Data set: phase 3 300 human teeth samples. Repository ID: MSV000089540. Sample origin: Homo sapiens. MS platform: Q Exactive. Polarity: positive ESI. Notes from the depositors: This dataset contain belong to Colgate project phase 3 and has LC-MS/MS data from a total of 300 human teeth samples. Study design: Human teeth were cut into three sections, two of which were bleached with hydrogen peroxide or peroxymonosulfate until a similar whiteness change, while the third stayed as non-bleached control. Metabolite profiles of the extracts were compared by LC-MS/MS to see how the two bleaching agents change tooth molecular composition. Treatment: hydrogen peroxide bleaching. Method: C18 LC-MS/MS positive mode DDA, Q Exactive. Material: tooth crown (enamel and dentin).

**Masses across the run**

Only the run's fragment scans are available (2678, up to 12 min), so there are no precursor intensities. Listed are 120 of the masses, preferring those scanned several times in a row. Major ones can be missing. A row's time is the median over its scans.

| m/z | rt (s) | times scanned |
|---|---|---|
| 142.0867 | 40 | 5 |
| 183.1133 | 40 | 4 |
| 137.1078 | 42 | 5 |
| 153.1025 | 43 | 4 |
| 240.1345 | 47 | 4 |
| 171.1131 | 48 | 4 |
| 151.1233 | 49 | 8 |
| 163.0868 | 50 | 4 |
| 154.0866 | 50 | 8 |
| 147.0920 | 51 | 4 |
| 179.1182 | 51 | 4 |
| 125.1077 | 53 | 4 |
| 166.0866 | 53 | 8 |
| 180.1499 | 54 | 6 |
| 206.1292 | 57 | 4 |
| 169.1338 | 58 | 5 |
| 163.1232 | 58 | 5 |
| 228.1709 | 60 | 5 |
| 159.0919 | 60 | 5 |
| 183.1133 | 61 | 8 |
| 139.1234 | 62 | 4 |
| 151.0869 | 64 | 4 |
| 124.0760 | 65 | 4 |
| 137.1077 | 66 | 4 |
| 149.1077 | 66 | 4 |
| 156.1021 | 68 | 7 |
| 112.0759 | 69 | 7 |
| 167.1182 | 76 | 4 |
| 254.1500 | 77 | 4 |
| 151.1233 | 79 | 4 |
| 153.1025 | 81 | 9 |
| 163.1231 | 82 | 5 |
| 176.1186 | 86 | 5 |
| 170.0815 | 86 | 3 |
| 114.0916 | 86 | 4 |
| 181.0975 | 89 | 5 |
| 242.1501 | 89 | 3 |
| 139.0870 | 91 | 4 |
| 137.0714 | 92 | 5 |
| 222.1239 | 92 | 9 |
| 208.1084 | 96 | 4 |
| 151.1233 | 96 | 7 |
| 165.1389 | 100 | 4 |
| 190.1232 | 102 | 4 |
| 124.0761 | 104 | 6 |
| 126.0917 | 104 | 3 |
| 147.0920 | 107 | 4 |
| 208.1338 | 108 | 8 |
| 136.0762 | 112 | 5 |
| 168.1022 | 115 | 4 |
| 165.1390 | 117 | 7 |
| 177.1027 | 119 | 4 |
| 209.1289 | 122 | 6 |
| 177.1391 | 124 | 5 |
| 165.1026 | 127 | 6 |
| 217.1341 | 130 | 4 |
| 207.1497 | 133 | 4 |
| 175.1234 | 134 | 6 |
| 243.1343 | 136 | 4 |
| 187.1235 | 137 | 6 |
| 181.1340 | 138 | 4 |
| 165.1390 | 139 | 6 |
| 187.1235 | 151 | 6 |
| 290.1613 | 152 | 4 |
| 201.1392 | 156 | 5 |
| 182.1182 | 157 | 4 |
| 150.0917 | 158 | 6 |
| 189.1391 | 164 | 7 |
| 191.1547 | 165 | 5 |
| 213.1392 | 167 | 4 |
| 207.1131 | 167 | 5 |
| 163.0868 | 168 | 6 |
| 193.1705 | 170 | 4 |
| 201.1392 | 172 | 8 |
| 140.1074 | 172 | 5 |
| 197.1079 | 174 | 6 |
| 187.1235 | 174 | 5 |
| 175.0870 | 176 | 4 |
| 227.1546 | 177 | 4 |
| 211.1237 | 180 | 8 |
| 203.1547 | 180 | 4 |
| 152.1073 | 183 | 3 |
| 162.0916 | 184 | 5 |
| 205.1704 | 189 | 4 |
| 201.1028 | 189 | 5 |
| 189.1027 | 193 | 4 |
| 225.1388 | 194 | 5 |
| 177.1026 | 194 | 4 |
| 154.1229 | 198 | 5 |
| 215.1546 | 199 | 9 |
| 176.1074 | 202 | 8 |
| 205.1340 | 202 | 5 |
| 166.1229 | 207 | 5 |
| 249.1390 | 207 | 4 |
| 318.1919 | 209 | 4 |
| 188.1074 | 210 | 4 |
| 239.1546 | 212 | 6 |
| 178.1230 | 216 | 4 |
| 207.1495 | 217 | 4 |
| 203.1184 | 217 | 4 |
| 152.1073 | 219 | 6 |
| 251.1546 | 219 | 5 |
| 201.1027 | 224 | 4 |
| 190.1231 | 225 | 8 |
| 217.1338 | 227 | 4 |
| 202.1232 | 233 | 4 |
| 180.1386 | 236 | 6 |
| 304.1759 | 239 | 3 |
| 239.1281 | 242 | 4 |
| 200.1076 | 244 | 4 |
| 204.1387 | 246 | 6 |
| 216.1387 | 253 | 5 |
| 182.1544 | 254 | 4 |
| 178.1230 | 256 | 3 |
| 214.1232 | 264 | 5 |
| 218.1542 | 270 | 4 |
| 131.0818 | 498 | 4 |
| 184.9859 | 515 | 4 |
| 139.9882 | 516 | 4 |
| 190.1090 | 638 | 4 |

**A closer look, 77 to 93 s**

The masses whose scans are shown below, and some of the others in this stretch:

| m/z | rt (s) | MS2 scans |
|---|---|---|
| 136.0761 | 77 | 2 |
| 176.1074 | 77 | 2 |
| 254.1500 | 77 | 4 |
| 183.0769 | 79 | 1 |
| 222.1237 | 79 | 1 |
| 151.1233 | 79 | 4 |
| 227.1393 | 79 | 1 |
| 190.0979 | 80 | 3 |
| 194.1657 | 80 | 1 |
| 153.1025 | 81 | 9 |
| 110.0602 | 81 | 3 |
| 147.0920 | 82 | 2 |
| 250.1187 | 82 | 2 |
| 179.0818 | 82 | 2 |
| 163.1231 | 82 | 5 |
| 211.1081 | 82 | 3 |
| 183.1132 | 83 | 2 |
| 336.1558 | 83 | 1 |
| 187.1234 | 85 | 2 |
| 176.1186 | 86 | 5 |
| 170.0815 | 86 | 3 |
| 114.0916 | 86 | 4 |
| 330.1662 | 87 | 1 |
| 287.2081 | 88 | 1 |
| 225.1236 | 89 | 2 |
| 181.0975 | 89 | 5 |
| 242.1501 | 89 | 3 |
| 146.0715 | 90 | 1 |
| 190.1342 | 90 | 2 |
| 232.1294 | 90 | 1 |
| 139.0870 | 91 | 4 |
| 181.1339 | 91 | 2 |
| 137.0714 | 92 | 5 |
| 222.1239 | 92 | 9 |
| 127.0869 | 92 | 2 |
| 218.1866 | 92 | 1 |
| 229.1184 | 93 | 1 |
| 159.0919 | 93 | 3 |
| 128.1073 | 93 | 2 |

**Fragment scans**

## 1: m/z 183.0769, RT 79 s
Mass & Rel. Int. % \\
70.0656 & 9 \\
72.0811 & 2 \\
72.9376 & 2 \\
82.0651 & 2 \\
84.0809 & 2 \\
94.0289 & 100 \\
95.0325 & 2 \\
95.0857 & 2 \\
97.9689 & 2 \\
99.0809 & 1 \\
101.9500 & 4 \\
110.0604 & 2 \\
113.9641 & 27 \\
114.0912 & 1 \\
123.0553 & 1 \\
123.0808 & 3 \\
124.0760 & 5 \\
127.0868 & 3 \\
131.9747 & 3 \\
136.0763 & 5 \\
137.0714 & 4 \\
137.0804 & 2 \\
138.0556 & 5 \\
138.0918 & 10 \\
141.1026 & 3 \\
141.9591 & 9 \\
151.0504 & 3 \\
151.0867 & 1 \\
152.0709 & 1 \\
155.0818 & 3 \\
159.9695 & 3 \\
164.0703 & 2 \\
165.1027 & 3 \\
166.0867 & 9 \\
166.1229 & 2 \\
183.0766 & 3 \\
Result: Ion C8H11N2O3+, likely [M+H]+ of C8H10N2O3; structure open. Estimated probability 0.93. Class: Carboxylic acids and derivatives.
Annotated peaks: 183.0766 C8H11N2O3+ precursor | 138.0556 C7H8NO2+ (loss of CH3NO) | 124.0760 C7H10NO+ (loss of CHNO2) | 94.0289 C5H4NO+ (loss of C3H7NO2) | 70.0656 C4H8N+ (loss of C4H3NO3)
Possible structures for C8H10N2O3 [M+H]+ (probability): 2-(1H-pyrrole-2-carbonylamino)propanoic acid, CC(NC(=O)c1ccc[nH]1)C(=O)O (0.14) | not listed (0.86)

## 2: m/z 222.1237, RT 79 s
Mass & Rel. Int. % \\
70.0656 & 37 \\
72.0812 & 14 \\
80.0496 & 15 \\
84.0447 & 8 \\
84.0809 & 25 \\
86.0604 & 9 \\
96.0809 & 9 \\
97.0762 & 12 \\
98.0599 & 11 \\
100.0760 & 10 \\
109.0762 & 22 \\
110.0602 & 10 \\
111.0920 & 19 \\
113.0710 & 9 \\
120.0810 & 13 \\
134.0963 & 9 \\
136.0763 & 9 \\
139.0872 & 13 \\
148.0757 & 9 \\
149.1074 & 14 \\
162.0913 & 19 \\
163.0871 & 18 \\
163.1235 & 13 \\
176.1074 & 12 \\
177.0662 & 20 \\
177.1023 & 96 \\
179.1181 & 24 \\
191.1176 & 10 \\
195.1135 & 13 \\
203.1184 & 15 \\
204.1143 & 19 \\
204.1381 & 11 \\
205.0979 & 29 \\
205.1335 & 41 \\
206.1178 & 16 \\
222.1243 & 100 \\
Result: Composition C11H16N3O2+; not identified further. Estimated probability 0.97.
Annotated peaks: 222.1243 C11H16N3O2+ precursor | 205.0979 C11H13N2O2+ (loss of NH3) | 204.1143 C11H14N3O+ (loss of H2O) | 195.1135 C10H15N2O2+ (loss of HCN) | 179.1181 C10H15N2O+ (loss of HNCO) | 177.1023 C10H13N2O+ (loss of CH3NO) | 177.0662 C9H9N2O2+ (loss of C2H7N) | 163.1235 C10H15N2+ (loss of CHNO2) | 163.0871 C9H11N2O+ (loss of C2H5NO) | 162.0913 C10H12NO+ (loss of CH4N2O) | 149.1074 C9H13N2+ (loss of C2H3NO2) | 148.0757 C9H10NO+ (loss of C2H6N2O) | 139.0872 C7H11N2O+ (loss of C4H5NO) | 136.0763 C8H10NO+ (loss of C3H6N2O) | 134.0963 C9H12N+ (loss of C2H4N2O2) | 120.0810 C8H10N+ (loss of C3H6N2O2) | 113.0710 C5H9N2O+ (loss of C6H7NO) | 111.0920 C6H11N2+ (loss of C5H5NO2) | 110.0602 C6H8NO+ (loss of C5H8N2O) | 109.0762 C6H9N2+ (loss of C5H7NO2) | 100.0760 C5H10NO+ (loss of C6H6N2O) | 98.0599 C5H8NO+ (loss of C6H8N2O) | 97.0762 C5H9N2+ (loss of C6H7NO2) | 96.0809 C6H10N+ (loss of C5H6N2O2) | 86.0604 C4H8NO+ (loss of C7H8N2O) | 84.0809 C5H10N+ (loss of C6H6N2O2) | 84.0447 C4H6NO+ (loss of C7H10N2O) | 80.0496 C5H6N+ (loss of C6H10N2O2) | 72.0812 C4H10N+ (loss of C7H6N2O2) | 70.0656 C4H8N+ (loss of C7H8N2O2)

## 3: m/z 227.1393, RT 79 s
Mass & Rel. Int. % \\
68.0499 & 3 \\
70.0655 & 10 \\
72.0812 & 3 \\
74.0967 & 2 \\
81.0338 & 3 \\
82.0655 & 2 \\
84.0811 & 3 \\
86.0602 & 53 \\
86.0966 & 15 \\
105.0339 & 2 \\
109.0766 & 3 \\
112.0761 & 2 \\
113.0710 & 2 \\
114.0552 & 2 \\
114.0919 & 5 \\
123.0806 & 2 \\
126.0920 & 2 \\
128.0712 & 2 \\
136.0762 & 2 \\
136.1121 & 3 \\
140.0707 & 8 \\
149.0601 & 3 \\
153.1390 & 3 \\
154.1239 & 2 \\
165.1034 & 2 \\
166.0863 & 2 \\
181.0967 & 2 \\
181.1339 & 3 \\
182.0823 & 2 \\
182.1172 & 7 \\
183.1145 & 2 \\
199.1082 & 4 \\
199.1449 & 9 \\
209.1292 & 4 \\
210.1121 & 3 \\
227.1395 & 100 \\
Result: [M+H]+ of C11H18N2O3. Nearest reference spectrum cyclo(L-Leu-L-4-Hyp), CC(C)CC1NC(=O)C2CC(O)CN2C1=O; the fit is partial, so an isomer is as likely.
Annotated peaks: 227.1395 C11H19N2O3+ precursor | 210.1121 C11H16NO3+ (loss of NH3) | 199.1449 C10H19N2O2+ (loss of CO) | 182.1172 C10H16NO2+ (loss of CH3NO) | 181.1339 C10H17N2O+ (loss of CH2O2) | 154.1239 C9H16NO+ (loss of C2H3NO2) | 153.1390 C9H17N2+ (loss of C2H2O3) | 136.1121 C9H14N+ (loss of C2H5NO3) | 114.0919 C6H12NO+ (loss of C5H7NO2) | 114.0552 C5H8NO2+ (loss of C6H11NO) | 86.0966 C5H12N+ (loss of C6H7NO3) | 86.0602 C4H8NO+ (loss of C7H11NO2) | 82.0655 C5H8N+ (loss of C6H11NO3) | 70.0655 C4H8N+ (loss of C7H11NO3) | 68.0499 C4H6N+ (loss of C7H13NO3)

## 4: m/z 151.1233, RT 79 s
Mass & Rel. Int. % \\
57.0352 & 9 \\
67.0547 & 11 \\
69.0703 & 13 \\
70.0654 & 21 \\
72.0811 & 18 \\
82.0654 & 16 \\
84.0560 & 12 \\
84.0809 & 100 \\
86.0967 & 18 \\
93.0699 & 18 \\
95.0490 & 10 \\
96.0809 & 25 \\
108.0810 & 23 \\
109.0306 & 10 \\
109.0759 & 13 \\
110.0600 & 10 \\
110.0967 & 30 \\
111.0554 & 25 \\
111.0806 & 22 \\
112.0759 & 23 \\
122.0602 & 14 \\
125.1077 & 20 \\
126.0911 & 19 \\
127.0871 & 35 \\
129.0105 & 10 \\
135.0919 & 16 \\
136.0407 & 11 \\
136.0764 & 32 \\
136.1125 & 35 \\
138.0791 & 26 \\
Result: Tentative composition C9H15N2+. Estimated probability 0.82.
Annotated peaks: 135.0919 C8H11N2+ (loss of CH4) | 125.1077 C7H13N2+ (loss of C2H2) | 110.0967 C7H12N+ (loss of C2H3N) | 109.0759 C6H9N2+ (loss of C3H6) | 108.0810 C7H10N+ (loss of C2H5N) | 96.0809 C6H10N+ (loss of C3H5N) | 93.0699 C7H9+ (loss of C2H6N2) | 86.0967 C5H12N+ (loss of C4H3N) | 84.0809 C5H10N+ (loss of C4H5N) | 82.0654 C5H8N+ (loss of C4H7N) | 72.0811 C4H10N+ (loss of C5H5N) | 70.0654 C4H8N+ (loss of C5H7N) | 69.0703 C5H9+ (loss of C4H6N2) | 67.0547 C5H7+ (loss of C4H8N2)

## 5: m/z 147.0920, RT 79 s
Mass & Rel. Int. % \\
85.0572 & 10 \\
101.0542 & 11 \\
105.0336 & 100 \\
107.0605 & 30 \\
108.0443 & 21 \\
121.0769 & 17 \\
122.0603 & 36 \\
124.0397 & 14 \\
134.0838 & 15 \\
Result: Tentative composition C9H11N2+. A better scan would help confirm this. Much of the strong signal is not assigned to this ion.

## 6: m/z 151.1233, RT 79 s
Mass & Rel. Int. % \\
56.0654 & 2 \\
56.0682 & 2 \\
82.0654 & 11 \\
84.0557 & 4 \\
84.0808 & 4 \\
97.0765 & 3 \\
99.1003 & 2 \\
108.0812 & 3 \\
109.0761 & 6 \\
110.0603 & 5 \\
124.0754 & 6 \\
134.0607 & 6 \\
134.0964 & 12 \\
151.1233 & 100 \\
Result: Ion C9H15N2+, likely [M+H]+ of C9H14N2; structure open. Estimated probability 0.88.
Annotated peaks: 151.1233 C9H15N2+ precursor | 134.0964 C9H12N+ (loss of NH3) | 109.0761 C6H9N2+ (loss of C3H6) | 108.0812 C7H10N+ (loss of C2H5N) | 97.0765 C5H9N2+ (loss of C4H6) | 84.0808 C5H10N+ (loss of C4H5N) | 82.0654 C5H8N+ (loss of C4H7N)

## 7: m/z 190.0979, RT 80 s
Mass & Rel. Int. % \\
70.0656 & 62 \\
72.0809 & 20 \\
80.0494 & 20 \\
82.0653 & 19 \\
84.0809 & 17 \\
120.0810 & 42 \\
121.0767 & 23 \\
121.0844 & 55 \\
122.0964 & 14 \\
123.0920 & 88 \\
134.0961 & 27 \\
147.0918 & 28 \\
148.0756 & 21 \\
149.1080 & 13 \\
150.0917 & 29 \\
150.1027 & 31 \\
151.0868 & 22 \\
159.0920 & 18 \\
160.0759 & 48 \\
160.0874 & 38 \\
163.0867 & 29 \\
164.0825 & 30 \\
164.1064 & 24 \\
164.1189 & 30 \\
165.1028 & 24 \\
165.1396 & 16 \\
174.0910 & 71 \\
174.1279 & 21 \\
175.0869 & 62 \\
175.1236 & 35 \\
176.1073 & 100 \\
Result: Tentative composition C10H12N3O+. A better scan would help confirm this.

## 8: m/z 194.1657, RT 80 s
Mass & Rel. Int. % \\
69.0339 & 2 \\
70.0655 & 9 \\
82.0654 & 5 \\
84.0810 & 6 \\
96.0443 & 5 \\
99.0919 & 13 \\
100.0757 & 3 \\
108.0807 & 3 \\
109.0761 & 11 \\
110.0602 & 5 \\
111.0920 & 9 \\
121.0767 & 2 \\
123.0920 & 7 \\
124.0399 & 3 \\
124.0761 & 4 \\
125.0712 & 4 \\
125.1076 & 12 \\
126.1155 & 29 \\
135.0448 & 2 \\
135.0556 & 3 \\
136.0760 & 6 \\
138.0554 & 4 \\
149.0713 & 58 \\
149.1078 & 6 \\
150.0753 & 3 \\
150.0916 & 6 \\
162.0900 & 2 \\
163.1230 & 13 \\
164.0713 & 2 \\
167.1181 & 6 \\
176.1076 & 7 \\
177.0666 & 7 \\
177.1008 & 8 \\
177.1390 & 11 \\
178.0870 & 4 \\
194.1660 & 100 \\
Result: Tentative composition C11H20N3+. This ion alone may not settle the call. Estimated probability 0.77.
Annotated peaks: 194.1660 C11H20N3+ precursor | 177.1390 C11H17N2+ (loss of NH3) | 163.1230 C10H15N2+ (loss of CH5N) | 149.1078 C9H13N2+ (loss of C2H7N) | 125.1076 C7H13N2+ (loss of C4H7N) | 123.0920 C7H11N2+ (loss of C4H9N) | 111.0920 C6H11N2+ (loss of C5H9N) | 109.0761 C6H9N2+ (loss of C5H11N) | 108.0807 C7H10N+ (loss of C4H10N2) | 99.0919 C5H11N2+ (loss of C6H9N) | 84.0810 C5H10N+ (loss of C6H10N2) | 82.0654 C5H8N+ (loss of C6H12N2) | 70.0655 C4H8N+ (loss of C7H12N2)

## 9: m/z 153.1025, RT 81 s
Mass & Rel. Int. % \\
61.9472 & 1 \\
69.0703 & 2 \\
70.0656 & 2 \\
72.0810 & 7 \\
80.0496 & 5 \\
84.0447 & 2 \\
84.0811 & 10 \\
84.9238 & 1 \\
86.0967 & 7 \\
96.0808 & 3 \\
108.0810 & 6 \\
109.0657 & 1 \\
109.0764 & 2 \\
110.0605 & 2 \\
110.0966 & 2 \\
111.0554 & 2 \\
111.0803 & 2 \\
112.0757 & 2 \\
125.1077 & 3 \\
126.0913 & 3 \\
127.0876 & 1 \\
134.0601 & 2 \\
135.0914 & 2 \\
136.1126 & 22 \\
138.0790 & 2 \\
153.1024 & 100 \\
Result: Ion C8H13N2O+, likely [M+H]+ of C8H12N2O; structure open. Estimated probability 0.85.
Annotated peaks: 153.1024 C8H13N2O+ precursor | 135.0914 C8H11N2+ (loss of H2O) | 127.0876 C6H11N2O+ (loss of C2H2) | 126.0913 C7H12NO+ (loss of HCN) | 125.1077 C7H13N2+ (loss of CO) | 112.0757 C6H10NO+ (loss of C2H3N) | 111.0803 C7H11O+ (loss of CH2N2) | 111.0554 C5H7N2O+ (loss of C3H6) | 110.0966 C7H12N+ (loss of HNCO) | 110.0605 C6H8NO+ (loss of C2H5N) | 109.0764 C6H9N2+ (loss of C2H4O) | 109.0657 C7H9O+ (loss of CH4N2) | 108.0810 C7H10N+ (loss of CH3NO) | 96.0808 C6H10N+ (loss of C2H3NO) | 86.0967 C5H12N+ (loss of C3HNO) | 84.0811 C5H10N+ (loss of C3H3NO) | 84.0447 C4H6NO+ (loss of C4H7N) | 80.0496 C5H6N+ (loss of C3H7NO) | 72.0810 C4H10N+ (loss of C4H3NO) | 70.0656 C4H8N+ (loss of C4H5NO) | 69.0703 C5H9+ (loss of C3H4N2O)

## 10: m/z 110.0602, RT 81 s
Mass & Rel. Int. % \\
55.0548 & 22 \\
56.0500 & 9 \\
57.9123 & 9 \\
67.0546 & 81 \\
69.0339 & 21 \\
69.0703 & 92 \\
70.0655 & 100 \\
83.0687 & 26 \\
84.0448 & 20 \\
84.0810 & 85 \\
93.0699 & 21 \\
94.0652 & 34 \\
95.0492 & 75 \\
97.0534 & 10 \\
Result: Composition C6H8NO+; not identified further.

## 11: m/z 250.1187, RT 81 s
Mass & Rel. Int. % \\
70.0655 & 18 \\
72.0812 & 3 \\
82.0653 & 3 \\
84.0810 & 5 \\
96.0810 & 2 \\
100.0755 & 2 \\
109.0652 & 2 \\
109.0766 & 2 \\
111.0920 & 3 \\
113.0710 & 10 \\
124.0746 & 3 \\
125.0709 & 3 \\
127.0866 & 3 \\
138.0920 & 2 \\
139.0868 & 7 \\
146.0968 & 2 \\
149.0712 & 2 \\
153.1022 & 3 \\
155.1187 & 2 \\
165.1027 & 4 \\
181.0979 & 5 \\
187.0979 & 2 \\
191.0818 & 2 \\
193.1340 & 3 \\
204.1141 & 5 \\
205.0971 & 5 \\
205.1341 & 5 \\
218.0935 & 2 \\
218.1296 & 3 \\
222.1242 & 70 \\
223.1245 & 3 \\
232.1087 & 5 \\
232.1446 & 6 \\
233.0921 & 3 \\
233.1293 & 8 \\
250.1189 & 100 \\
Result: Composition C12H16N3O3+; not identified further. Estimated probability 0.99.
Annotated peaks: 250.1189 C12H16N3O3+ precursor | 233.0921 C12H13N2O3+ (loss of NH3) | 232.1087 C12H14N3O2+ (loss of H2O) | 222.1242 C11H16N3O2+ (loss of CO) | 205.0971 C11H13N2O2+ (loss of CH3NO) | 204.1141 C11H14N3O+ (loss of CH2O2) | 181.0979 C9H13N2O2+ (loss of C3H3NO) | 165.1027 C9H13N2O+ (loss of C3H3NO2) | 153.1022 C8H13N2O+ (loss of C4H3NO2) | 139.0868 C7H11N2O+ (loss of C5H5NO2) | 125.0709 C6H9N2O+ (loss of C6H7NO2) | 113.0710 C5H9N2O+ (loss of C7H7NO2) | 84.0810 C5H10N+ (loss of C7H6N2O3) | 70.0655 C4H8N+ (loss of C8H8N2O3)

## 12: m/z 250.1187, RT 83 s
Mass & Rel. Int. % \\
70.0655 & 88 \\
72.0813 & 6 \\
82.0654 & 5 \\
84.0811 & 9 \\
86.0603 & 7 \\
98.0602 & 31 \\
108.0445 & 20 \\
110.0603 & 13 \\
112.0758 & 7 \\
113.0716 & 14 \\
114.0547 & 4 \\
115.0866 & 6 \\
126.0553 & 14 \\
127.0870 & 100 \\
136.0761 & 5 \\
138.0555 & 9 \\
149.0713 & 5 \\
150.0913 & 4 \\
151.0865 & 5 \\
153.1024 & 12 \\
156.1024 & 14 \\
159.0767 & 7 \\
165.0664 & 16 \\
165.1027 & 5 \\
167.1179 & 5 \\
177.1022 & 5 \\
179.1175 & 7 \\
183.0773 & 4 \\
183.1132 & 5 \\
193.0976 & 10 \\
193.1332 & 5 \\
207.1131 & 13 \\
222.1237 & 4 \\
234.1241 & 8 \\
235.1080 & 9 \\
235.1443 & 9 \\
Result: Composition C12H16N3O3+; not identified further. A better scan would help confirm this. Estimated probability 0.96.
Annotated peaks: 222.1237 C11H16N3O2+ (loss of CO) | 207.1131 C11H15N2O2+ (loss of HNCO) | 193.0976 C10H13N2O2+ (loss of C2H3NO) | 183.1132 C9H15N2O2+ (loss of C3HNO) | 183.0773 C8H11N2O3+ (loss of C4H5N) | 179.1175 C10H15N2O+ (loss of C2HNO2) | 177.1022 C10H13N2O+ (loss of C2H3NO2) | 167.1179 C9H15N2O+ (loss of C3HNO2) | 165.1027 C9H13N2O+ (loss of C3H3NO2) | 165.0664 C8H9N2O2+ (loss of C4H7NO) | 159.0767 C6H11N2O3+ (loss of C6H5N) | 156.1024 C8H14NO2+ (loss of C4H2N2O) | 153.1024 C8H13N2O+ (loss of C4H3NO2) | 151.0865 C8H11N2O+ (loss of C4H5NO2) | 150.0913 C9H12NO+ (loss of C3H4N2O2) | 149.0713 C8H9N2O+ (loss of C4H7NO2) | 138.0555 C7H8NO2+ (loss of C5H8N2O) | 136.0761 C8H10NO+ (loss of C4H6N2O2) | 127.0870 C6H11N2O+ (loss of C6H5NO2) | 126.0553 C6H8NO2+ (loss of C6H8N2O) | 115.0866 C5H11N2O+ (loss of C7H5NO2) | 114.0547 C5H8NO2+ (loss of C7H8N2O) | 113.0716 C5H9N2O+ (loss of C7H7NO2) | 112.0758 C6H10NO+ (loss of C6H6N2O2) | 110.0603 C6H8NO+ (loss of C6H8N2O2) | 108.0445 C6H6NO+ (loss of C6H10N2O2) | 98.0602 C5H8NO+ (loss of C7H8N2O2) | 86.0603 C4H8NO+ (loss of C8H8N2O2) | 84.0811 C5H10N+ (loss of C7H6N2O3) | 82.0654 C5H8N+ (loss of C7H8N2O3) | 72.0813 C4H10N+ (loss of C8H6N2O3) | 70.0655 C4H8N+ (loss of C8H8N2O3)

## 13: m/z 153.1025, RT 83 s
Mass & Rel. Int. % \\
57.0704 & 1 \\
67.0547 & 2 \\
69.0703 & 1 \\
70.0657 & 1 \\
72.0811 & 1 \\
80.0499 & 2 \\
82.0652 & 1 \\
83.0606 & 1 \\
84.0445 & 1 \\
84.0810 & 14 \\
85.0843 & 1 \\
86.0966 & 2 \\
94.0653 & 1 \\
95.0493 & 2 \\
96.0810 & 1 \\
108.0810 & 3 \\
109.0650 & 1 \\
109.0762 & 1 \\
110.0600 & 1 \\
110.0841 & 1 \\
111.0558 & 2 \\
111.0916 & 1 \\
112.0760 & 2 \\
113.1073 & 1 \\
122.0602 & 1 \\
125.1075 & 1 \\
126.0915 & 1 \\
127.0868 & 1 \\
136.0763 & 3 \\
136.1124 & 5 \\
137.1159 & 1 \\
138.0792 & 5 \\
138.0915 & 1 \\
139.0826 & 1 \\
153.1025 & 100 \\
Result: Ion C8H13N2O+, likely [M+H]+ of C8H12N2O; structure open. Estimated probability 0.94.
Annotated peaks: 153.1025 C8H13N2O+ precursor | 138.0792 C7H10N2O+• | 136.0763 C8H10NO+ (loss of NH3) | 127.0868 C6H11N2O+ (loss of C2H2) | 126.0915 C7H12NO+ (loss of HCN) | 125.1075 C7H13N2+ (loss of CO) | 122.0602 C7H8NO+ (loss of CH5N) | 112.0760 C6H10NO+ (loss of C2H3N) | 111.0916 C6H11N2+ (loss of C2H2O) | 111.0558 C5H7N2O+ (loss of C3H6) | 110.0600 C6H8NO+ (loss of C2H5N) | 109.0762 C6H9N2+ (loss of C2H4O) | 109.0650 C7H9O+ (loss of CH4N2) | 108.0810 C7H10N+ (loss of CH3NO) | 96.0810 C6H10N+ (loss of C2H3NO) | 95.0493 C6H7O+ (loss of C2H6N2) | 94.0653 C6H8N+ (loss of C2H5NO) | 86.0966 C5H12N+ (loss of C3HNO) | 84.0810 C5H10N+ (loss of C3H3NO) | 84.0445 C4H6NO+ (loss of C4H7N) | 82.0652 C5H8N+ (loss of C3H5NO) | 80.0499 C5H6N+ (loss of C3H7NO) | 72.0811 C4H10N+ (loss of C4H3NO) | 70.0657 C4H8N+ (loss of C4H5NO) | 69.0703 C5H9+ (loss of C3H4N2O) | 67.0547 C5H7+ (loss of C3H6N2O) | 57.0704 C4H9+ (loss of C4H4N2O)

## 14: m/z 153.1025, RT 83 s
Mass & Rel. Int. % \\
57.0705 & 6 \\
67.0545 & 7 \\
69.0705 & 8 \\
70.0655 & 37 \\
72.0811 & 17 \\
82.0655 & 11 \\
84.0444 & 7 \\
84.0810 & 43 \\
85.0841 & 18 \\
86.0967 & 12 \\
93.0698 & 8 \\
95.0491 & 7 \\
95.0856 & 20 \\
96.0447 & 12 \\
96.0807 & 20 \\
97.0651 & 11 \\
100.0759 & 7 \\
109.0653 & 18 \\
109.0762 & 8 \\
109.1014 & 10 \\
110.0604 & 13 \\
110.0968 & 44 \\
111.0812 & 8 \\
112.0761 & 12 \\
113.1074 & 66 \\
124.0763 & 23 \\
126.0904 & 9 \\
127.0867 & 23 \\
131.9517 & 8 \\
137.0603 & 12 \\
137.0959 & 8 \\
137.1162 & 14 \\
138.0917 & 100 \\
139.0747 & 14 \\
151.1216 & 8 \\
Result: Composition C8H13N2O+; not identified further. Estimated probability 0.98.
Annotated peaks: 127.0867 C6H11N2O+ (loss of C2H2) | 124.0763 C7H10NO+ (loss of CH3N) | 112.0761 C6H10NO+ (loss of C2H3N) | 111.0812 C7H11O+ (loss of CH2N2) | 110.0968 C7H12N+ (loss of HNCO) | 110.0604 C6H8NO+ (loss of C2H5N) | 109.0762 C6H9N2+ (loss of C2H4O) | 109.0653 C7H9O+ (loss of CH4N2) | 100.0759 C5H10NO+ (loss of C3H3N) | 97.0651 C6H9O+ (loss of C2H4N2) | 96.0807 C6H10N+ (loss of C2H3NO) | 96.0447 C5H6NO+ (loss of C3H7N) | 95.0856 C7H11+ (loss of CH2N2O) | 95.0491 C6H7O+ (loss of C2H6N2) | 93.0698 C7H9+ (loss of CH4N2O) | 86.0967 C5H12N+ (loss of C3HNO) | 84.0810 C5H10N+ (loss of C3H3NO) | 84.0444 C4H6NO+ (loss of C4H7N) | 82.0655 C5H8N+ (loss of C3H5NO) | 72.0811 C4H10N+ (loss of C4H3NO) | 70.0655 C4H8N+ (loss of C4H5NO) | 69.0705 C5H9+ (loss of C3H4N2O) | 67.0545 C5H7+ (loss of C3H6N2O) | 57.0705 C4H9+ (loss of C4H4N2O)

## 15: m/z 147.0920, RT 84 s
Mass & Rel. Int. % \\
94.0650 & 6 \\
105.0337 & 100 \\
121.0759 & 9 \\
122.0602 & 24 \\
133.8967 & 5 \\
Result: Tentative composition C9H11N2+. This ion alone may not settle the call. Much of the strong signal is not assigned to this ion.

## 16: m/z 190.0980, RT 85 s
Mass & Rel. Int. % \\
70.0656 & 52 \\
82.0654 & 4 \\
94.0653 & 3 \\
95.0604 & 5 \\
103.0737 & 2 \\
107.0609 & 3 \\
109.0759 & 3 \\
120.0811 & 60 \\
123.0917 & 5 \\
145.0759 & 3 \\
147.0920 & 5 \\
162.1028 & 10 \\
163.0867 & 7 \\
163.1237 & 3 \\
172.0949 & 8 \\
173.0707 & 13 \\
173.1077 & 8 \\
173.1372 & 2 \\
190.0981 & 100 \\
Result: Composition C10H12N3O+; not identified further. Estimated probability 0.90.
Annotated peaks: 190.0981 C10H12N3O+ precursor | 173.0707 C10H9N2O+ (loss of NH3) | 163.0867 C9H11N2O+ (loss of HCN) | 162.1028 C9H12N3+ (loss of CO) | 147.0920 C9H11N2+ (loss of HNCO) | 145.0759 C9H9N2+ (loss of CH3NO) | 123.0917 C7H11N2+ (loss of C3HNO) | 120.0811 C8H10N+ (loss of C2H2N2O) | 109.0759 C6H9N2+ (loss of C4H3NO) | 107.0609 C6H7N2+ (loss of C4H5NO) | 95.0604 C5H7N2+ (loss of C5H5NO) | 94.0653 C6H8N+ (loss of C4H4N2O) | 82.0654 C5H8N+ (loss of C5H4N2O) | 70.0656 C4H8N+ (loss of C6H4N2O)

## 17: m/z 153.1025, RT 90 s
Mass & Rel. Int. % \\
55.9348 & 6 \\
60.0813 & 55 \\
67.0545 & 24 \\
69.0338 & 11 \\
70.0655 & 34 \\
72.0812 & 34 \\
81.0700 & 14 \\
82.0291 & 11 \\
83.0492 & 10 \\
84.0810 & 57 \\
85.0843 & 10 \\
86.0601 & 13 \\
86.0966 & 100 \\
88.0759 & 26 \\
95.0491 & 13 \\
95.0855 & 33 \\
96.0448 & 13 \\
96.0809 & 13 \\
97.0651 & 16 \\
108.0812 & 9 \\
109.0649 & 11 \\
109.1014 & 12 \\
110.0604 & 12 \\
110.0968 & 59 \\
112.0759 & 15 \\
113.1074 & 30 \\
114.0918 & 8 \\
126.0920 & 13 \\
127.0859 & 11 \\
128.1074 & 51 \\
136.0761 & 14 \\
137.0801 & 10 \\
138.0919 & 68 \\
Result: Composition C8H13N2O+; not identified further. Estimated probability 0.98.
Annotated peaks: 136.0761 C8H10NO+ (loss of NH3) | 127.0859 C6H11N2O+ (loss of C2H2) | 126.0920 C7H12NO+ (loss of HCN) | 114.0918 C6H12NO+ (loss of C2HN) | 112.0759 C6H10NO+ (loss of C2H3N) | 110.0968 C7H12N+ (loss of HNCO) | 110.0604 C6H8NO+ (loss of C2H5N) | 109.0649 C7H9O+ (loss of CH4N2) | 108.0812 C7H10N+ (loss of CH3NO) | 97.0651 C6H9O+ (loss of C2H4N2) | 96.0809 C6H10N+ (loss of C2H3NO) | 96.0448 C5H6NO+ (loss of C3H7N) | 95.0855 C7H11+ (loss of CH2N2O) | 95.0491 C6H7O+ (loss of C2H6N2) | 88.0759 C4H10NO+ (loss of C4H3N) | 86.0966 C5H12N+ (loss of C3HNO) | 86.0601 C4H8NO+ (loss of C4H5N) | 84.0810 C5H10N+ (loss of C3H3NO) | 83.0492 C5H7O+ (loss of C3H6N2) | 82.0291 C4H4NO+ (loss of C4H9N) | 81.0700 C6H9+ (loss of C2H4N2O) | 72.0812 C4H10N+ (loss of C4H3NO) | 70.0655 C4H8N+ (loss of C4H5NO) | 69.0338 C4H5O+ (loss of C4H8N2) | 67.0545 C5H7+ (loss of C3H6N2O) | 60.0813 C3H10N+ (loss of C5H3NO)

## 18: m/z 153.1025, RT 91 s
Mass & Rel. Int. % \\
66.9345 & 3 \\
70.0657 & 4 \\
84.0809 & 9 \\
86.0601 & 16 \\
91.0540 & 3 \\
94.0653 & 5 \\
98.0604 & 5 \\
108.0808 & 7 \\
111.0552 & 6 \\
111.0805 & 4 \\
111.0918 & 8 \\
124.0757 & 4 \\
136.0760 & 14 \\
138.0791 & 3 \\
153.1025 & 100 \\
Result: Composition C8H13N2O+; not identified further. Estimated probability 0.99.
Annotated peaks: 153.1025 C8H13N2O+ precursor | 136.0760 C8H10NO+ (loss of NH3) | 124.0757 C7H10NO+ (loss of CH3N) | 111.0918 C6H11N2+ (loss of C2H2O) | 111.0805 C7H11O+ (loss of CH2N2) | 111.0552 C5H7N2O+ (loss of C3H6) | 108.0808 C7H10N+ (loss of CH3NO) | 98.0604 C5H8NO+ (loss of C3H5N) | 94.0653 C6H8N+ (loss of C2H5NO) | 91.0540 C7H7+ (loss of CH6N2O) | 86.0601 C4H8NO+ (loss of C4H5N) | 84.0809 C5H10N+ (loss of C3H3NO) | 70.0657 C4H8N+ (loss of C4H5NO)

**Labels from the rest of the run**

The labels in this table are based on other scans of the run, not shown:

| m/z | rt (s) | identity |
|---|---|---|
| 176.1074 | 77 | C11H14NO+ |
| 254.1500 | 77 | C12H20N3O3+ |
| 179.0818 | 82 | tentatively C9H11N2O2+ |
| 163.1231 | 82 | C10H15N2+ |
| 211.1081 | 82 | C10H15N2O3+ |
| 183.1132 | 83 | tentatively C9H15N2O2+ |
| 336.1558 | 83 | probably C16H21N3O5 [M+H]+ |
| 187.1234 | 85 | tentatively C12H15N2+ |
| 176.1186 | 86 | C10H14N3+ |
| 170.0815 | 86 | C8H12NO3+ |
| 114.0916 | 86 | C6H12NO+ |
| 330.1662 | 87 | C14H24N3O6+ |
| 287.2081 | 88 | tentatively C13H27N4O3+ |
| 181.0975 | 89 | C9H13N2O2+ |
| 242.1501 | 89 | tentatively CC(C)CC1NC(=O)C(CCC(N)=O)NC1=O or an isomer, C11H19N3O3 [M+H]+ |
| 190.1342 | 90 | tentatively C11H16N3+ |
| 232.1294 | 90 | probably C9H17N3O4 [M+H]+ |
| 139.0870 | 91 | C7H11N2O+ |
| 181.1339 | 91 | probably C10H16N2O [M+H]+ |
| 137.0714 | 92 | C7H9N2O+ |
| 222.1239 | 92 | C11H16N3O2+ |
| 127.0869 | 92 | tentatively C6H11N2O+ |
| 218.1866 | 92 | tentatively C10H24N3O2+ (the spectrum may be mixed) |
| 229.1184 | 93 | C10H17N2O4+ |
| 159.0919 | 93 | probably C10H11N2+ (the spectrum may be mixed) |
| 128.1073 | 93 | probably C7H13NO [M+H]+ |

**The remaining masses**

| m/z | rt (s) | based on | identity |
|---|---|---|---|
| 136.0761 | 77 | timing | probably [M+H-NH3]+ of the molecule that gives 153.1025 (C8H12N2O) |
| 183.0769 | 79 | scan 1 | probably C8H10N2O3 [M+H]+ |
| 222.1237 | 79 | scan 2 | C11H16N3O2+ |
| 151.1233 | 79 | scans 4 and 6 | probably C9H14N2 [M+H]+ |
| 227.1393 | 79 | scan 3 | tentatively cyclo(L-Leu-L-4-Hyp) or an isomer, C11H18N2O3 [M+H]+ |
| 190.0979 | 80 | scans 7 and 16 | tentatively C10H12N3O+ |
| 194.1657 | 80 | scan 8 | tentatively C11H20N3+ |
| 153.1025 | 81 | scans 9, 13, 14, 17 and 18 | probably C8H12N2O [M+H]+ |
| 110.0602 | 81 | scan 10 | probably C6H8NO+ |
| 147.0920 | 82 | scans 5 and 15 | tentatively C9H11N2+ (the spectrum may be mixed) |
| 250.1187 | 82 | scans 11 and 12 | C12H16N3O3+ |
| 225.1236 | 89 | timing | probably [M+H-NH3]+ of the molecule that gives 242.1501 (tentatively CC(C)CC1NC(=O)C(CCC(N)=O)NC1=O or an isomer) |
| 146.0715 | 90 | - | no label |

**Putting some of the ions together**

- At 81 s, 2 masses probably come from one molecule, C8H12N2O: 153.1025 [M+H]+ and 136.0761 [M+H-NH3]+.
- At 89 s, 2 masses probably come from one molecule, tentatively CC(C)CC1NC(=O)C(CCC(N)=O)NC1=O or an isomer (C11H19N3O3): 242.1501 [M+H]+ and 225.1236 [M+H-NH3]+.